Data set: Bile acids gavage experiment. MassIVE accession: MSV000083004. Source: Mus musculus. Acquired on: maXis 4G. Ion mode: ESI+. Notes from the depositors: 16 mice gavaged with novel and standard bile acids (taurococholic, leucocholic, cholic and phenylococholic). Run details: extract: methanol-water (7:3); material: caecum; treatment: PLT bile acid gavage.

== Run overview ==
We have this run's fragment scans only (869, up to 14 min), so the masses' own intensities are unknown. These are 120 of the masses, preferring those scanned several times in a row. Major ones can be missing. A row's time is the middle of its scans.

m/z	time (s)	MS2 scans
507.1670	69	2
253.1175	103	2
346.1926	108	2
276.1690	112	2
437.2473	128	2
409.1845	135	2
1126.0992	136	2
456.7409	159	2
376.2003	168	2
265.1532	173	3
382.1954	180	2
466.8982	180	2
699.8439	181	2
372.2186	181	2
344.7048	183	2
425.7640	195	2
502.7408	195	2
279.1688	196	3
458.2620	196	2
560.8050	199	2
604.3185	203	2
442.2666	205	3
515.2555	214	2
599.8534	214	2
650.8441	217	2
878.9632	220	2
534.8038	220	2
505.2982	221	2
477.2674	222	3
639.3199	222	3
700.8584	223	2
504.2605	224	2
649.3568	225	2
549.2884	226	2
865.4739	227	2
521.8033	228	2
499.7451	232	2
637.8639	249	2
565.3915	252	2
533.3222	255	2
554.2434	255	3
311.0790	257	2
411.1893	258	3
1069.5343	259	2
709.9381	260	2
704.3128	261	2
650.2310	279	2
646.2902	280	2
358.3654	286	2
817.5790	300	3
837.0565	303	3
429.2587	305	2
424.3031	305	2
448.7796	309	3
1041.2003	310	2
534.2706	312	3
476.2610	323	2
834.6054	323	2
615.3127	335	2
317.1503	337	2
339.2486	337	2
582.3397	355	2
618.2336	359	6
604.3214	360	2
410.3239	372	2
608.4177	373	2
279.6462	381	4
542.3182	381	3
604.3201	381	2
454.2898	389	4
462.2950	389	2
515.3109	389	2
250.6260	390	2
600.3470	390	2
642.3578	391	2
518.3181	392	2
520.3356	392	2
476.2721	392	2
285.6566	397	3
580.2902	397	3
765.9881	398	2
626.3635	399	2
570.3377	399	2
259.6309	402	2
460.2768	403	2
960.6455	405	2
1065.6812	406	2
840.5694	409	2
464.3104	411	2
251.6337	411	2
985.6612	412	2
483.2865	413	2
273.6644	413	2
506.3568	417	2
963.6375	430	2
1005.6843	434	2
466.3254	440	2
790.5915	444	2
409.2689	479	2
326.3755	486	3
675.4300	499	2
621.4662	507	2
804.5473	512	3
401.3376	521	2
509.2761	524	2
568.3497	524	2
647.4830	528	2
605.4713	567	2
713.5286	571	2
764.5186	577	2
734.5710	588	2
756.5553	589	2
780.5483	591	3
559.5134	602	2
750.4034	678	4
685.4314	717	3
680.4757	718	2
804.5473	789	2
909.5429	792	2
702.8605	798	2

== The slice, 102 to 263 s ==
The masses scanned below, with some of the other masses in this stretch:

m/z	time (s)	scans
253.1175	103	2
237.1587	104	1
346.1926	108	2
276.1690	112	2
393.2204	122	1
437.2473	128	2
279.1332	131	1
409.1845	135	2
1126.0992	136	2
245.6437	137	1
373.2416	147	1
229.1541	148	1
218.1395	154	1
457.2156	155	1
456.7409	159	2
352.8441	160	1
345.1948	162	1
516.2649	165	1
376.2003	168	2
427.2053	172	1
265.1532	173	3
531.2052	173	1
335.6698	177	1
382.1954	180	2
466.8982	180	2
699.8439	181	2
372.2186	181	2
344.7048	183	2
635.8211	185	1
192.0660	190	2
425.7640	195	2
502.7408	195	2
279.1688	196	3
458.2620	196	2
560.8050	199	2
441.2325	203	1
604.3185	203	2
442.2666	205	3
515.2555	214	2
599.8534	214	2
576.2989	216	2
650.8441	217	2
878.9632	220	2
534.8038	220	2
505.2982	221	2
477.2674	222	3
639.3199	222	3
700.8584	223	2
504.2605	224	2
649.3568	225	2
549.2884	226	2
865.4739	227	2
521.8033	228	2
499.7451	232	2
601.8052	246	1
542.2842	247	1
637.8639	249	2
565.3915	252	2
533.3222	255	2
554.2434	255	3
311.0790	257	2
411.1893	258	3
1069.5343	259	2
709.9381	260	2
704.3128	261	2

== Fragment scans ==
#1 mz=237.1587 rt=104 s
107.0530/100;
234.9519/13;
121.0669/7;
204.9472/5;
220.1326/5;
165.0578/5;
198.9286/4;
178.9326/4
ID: Best ion formula, uncertain: C13H21N2O2+. Much of the strong signal is not assigned to this ion.

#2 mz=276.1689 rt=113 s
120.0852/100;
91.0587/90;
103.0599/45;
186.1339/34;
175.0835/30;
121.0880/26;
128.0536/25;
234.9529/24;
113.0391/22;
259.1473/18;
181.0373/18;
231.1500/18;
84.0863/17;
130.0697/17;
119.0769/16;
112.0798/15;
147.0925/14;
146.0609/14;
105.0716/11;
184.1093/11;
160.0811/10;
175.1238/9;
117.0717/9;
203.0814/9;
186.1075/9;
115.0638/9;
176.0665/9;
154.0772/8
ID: Ion C15H22N3O2+, likely [M+H]+ of C15H21N3O2; structure open. Much of the strong signal is not assigned to this ion.

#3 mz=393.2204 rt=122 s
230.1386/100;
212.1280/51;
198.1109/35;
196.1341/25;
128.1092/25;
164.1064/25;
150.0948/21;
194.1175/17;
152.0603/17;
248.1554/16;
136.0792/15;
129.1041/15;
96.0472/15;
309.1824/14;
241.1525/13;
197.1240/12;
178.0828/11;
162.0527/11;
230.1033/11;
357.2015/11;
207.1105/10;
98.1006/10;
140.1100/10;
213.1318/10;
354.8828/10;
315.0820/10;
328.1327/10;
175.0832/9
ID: Precursor loses 2 H2O to 357.2015.

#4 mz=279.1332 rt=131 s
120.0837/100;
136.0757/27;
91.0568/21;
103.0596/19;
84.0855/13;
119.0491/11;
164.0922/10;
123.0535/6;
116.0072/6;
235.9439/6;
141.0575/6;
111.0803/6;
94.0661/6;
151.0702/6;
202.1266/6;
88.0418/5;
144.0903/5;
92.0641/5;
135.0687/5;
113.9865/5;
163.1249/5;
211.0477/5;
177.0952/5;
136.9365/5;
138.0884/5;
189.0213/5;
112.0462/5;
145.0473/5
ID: The ion is C14H19N2O4+. This scan alone may not settle the call. Much of the strong signal is not assigned to this ion.

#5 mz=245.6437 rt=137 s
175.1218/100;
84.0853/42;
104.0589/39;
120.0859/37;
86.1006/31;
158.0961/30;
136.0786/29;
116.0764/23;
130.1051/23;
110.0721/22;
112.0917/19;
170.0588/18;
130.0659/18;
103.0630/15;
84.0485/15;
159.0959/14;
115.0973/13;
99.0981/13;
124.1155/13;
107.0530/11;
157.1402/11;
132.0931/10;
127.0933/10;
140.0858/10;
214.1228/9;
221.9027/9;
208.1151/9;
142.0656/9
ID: No annotation.

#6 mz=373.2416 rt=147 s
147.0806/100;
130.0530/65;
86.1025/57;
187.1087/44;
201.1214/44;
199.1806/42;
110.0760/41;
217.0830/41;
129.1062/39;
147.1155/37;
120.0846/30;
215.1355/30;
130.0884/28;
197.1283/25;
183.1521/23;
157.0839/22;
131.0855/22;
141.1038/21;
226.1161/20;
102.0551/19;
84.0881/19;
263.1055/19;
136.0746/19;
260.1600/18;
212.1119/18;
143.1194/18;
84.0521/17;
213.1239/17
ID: Fragments with one fitting formula: 131.0855 C10H11+, 102.0551 C4H8NO2+.

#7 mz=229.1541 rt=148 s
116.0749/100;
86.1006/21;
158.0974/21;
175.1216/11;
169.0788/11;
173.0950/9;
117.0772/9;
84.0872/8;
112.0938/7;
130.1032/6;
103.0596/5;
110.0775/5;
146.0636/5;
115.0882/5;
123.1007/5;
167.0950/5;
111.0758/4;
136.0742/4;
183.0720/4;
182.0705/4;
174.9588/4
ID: Best ion formula, uncertain: C11H21N2O3+. Much of the strong signal is not assigned to this ion.

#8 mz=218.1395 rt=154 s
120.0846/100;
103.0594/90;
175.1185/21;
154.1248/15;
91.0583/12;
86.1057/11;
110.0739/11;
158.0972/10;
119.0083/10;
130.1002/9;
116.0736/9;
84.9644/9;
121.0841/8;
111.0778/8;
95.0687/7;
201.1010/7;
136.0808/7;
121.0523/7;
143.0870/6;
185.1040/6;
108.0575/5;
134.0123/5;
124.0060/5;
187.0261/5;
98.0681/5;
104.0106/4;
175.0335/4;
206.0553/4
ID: Precursor loses CH2O2 + H2O to 154.1248.

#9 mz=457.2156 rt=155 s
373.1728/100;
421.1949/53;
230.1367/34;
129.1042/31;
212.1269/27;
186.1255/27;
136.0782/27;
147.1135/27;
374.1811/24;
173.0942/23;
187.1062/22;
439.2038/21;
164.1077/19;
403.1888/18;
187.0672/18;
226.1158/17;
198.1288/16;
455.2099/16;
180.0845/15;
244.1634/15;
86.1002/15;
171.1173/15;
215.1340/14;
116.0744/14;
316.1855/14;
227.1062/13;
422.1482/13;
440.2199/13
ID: Best ion formula, uncertain: C21H33N2O9+. The call may need more than this one scan.

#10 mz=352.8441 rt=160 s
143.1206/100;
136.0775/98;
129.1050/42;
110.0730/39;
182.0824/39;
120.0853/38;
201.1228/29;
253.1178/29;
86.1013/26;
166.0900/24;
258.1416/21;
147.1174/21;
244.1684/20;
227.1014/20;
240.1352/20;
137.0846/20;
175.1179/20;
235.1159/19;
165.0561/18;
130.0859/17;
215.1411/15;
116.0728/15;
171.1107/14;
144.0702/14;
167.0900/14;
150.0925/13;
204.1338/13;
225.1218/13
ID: Fragments with one fitting formula: 150.0925 C9H12NO+, 147.1174 C11H15+.

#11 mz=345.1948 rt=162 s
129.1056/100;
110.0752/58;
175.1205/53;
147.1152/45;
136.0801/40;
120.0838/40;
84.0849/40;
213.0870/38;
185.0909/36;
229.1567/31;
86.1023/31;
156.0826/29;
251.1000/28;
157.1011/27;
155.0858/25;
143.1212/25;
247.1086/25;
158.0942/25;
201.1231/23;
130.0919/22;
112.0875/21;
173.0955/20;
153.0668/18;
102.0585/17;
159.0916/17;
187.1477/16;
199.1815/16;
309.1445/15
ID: Fragments with one fitting formula: 159.0916 C10H11N2+, 157.1011 C12H13+, 155.0858 C12H11+.

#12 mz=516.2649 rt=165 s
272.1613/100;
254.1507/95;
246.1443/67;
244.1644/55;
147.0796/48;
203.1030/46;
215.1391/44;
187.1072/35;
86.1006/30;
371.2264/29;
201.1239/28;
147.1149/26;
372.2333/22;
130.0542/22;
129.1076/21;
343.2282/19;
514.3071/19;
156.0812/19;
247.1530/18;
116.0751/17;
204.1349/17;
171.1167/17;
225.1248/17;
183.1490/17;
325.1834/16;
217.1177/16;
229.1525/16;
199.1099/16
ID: Fragments with one fitting formula: 171.1167 C13H15+, 156.0812 C11H10N+.

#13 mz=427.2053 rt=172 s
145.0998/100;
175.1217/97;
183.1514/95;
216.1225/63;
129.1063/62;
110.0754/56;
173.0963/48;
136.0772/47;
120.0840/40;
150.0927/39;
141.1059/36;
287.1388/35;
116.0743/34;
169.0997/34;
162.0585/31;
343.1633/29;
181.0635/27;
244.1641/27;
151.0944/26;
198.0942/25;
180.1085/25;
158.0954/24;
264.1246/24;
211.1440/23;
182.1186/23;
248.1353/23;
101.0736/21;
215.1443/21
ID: No annotation.

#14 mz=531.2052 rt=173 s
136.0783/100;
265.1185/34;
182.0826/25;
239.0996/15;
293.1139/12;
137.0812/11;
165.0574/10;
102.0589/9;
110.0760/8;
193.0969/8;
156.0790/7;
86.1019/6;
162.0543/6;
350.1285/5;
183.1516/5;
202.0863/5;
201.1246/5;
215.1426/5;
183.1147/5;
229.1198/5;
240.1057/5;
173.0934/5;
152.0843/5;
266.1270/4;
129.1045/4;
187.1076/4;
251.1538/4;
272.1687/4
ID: Ion C25H31N4O9+, likely [M+H]+ of C25H30N4O9; structure open. Much of the strong signal is not assigned to this ion.

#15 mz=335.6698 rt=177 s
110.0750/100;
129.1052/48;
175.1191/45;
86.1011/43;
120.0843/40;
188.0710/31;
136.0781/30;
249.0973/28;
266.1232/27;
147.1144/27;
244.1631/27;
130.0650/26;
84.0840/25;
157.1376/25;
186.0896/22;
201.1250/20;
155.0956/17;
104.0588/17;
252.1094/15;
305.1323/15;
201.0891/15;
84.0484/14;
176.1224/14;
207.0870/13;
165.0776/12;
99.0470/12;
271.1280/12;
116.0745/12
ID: Fragments with one fitting formula: 130.0650 C9H8N+.

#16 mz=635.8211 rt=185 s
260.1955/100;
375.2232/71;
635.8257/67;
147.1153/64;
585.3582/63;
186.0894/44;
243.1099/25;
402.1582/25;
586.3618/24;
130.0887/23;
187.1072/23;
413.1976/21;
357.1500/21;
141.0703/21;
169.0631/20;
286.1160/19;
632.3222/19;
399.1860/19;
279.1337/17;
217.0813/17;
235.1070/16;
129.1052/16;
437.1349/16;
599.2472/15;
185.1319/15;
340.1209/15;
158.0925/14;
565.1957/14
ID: Fragments with one fitting formula: 158.0925 C6H12N3O2+, 141.0703 C11H9+.

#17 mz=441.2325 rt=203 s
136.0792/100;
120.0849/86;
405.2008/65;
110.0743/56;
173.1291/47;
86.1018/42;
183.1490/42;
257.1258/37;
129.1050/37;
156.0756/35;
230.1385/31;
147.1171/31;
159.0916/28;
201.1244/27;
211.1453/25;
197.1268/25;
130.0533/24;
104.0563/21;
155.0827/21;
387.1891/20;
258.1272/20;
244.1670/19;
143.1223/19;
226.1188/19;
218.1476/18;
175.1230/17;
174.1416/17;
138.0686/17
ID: Fragments with one fitting formula: 159.0916 C10H11N2+, 147.1171 C11H15+.

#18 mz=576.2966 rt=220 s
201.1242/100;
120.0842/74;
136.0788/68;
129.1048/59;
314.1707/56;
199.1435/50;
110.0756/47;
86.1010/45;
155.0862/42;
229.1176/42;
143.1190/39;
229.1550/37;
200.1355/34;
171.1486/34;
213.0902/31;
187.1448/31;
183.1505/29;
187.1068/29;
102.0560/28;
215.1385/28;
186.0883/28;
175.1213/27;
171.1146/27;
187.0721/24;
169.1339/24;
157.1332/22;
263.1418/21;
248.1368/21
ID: Fragments with one fitting formula: 155.0862 C12H11+, 143.1190 C7H15N2O+, 102.0560 C4H8NO2+.

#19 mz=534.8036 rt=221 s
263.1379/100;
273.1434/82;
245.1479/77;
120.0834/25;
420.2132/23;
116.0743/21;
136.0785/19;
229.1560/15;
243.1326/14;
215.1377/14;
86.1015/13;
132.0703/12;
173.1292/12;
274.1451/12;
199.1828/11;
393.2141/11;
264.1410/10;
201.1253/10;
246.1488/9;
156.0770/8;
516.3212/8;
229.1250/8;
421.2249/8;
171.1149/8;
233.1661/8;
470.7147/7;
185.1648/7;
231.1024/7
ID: Fragments with one fitting formula: 156.0770 C6H10N3O2+.

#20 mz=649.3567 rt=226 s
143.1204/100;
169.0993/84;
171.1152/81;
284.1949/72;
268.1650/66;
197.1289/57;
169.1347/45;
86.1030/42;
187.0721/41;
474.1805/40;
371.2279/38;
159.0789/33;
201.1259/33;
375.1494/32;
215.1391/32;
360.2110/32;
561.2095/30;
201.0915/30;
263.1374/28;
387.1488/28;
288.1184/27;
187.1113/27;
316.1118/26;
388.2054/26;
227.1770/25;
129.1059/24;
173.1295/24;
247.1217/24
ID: Fragments with one fitting formula: 169.1347 C9H17N2O+.

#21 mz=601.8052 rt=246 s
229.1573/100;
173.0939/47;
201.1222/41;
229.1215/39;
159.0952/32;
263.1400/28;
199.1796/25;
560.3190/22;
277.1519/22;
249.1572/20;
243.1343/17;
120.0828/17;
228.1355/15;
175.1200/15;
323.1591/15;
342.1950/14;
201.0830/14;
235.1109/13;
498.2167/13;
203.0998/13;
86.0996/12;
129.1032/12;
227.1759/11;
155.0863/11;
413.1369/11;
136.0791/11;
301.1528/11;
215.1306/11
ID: Fragments with one fitting formula: 155.0863 C12H11+, 129.1032 C6H13N2O+.

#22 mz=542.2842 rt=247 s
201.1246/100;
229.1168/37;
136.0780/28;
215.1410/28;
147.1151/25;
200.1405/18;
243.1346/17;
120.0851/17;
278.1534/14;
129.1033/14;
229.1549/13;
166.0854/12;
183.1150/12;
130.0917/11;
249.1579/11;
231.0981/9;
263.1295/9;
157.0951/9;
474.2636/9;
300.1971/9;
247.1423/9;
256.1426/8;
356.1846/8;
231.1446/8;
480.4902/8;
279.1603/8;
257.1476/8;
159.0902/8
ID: Fragments with one fitting formula: 129.1033 C6H13N2O+.

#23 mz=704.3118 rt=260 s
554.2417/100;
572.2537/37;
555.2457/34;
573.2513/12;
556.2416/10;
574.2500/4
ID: Formula candidates: C39H50N3O5S2+, score 0.13.

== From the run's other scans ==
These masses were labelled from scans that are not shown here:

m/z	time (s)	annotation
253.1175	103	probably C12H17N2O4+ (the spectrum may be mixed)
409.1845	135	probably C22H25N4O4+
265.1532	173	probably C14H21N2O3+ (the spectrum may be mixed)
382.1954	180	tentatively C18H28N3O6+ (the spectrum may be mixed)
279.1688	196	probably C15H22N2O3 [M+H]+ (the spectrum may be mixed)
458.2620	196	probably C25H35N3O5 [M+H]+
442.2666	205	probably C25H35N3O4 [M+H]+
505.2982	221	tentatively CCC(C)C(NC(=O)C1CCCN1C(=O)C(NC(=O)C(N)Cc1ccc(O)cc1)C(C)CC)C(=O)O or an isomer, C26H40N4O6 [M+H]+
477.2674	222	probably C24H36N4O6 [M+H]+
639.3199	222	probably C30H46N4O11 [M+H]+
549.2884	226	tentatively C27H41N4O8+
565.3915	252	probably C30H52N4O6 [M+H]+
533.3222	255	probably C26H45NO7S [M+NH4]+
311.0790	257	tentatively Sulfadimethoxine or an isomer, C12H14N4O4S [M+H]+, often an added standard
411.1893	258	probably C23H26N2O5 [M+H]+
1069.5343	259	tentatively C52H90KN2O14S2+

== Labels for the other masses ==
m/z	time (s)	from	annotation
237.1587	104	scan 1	tentatively C13H21N2O2+ (the spectrum may be mixed)
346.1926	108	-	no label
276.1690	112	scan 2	probably C15H21N3O2 [M+H]+ (the spectrum may be mixed)
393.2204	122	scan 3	no label
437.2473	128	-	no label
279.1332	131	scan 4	probably C14H19N2O4+ (the spectrum may be mixed)
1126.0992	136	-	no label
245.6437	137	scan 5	no label
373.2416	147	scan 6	no label
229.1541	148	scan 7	tentatively C11H21N2O3+ (the spectrum may be mixed)
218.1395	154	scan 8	no label
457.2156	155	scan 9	tentatively C21H33N2O9+
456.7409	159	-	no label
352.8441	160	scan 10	no label
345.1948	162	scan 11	no label
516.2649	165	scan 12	no label
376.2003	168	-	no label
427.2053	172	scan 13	no label
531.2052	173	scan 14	probably C25H30N4O9 [M+H]+ (the spectrum may be mixed)
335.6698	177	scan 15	no label
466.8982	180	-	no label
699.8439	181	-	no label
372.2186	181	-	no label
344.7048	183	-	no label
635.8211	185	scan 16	no label
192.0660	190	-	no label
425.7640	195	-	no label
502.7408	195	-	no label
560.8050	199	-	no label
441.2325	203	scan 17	no label
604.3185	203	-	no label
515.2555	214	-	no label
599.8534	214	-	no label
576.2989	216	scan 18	no label
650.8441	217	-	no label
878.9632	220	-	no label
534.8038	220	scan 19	no label
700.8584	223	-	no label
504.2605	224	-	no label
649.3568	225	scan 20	no label
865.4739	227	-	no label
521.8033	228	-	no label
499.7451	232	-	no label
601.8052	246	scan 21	no label
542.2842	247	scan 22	no label
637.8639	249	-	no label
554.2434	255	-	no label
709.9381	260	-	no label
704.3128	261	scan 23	no label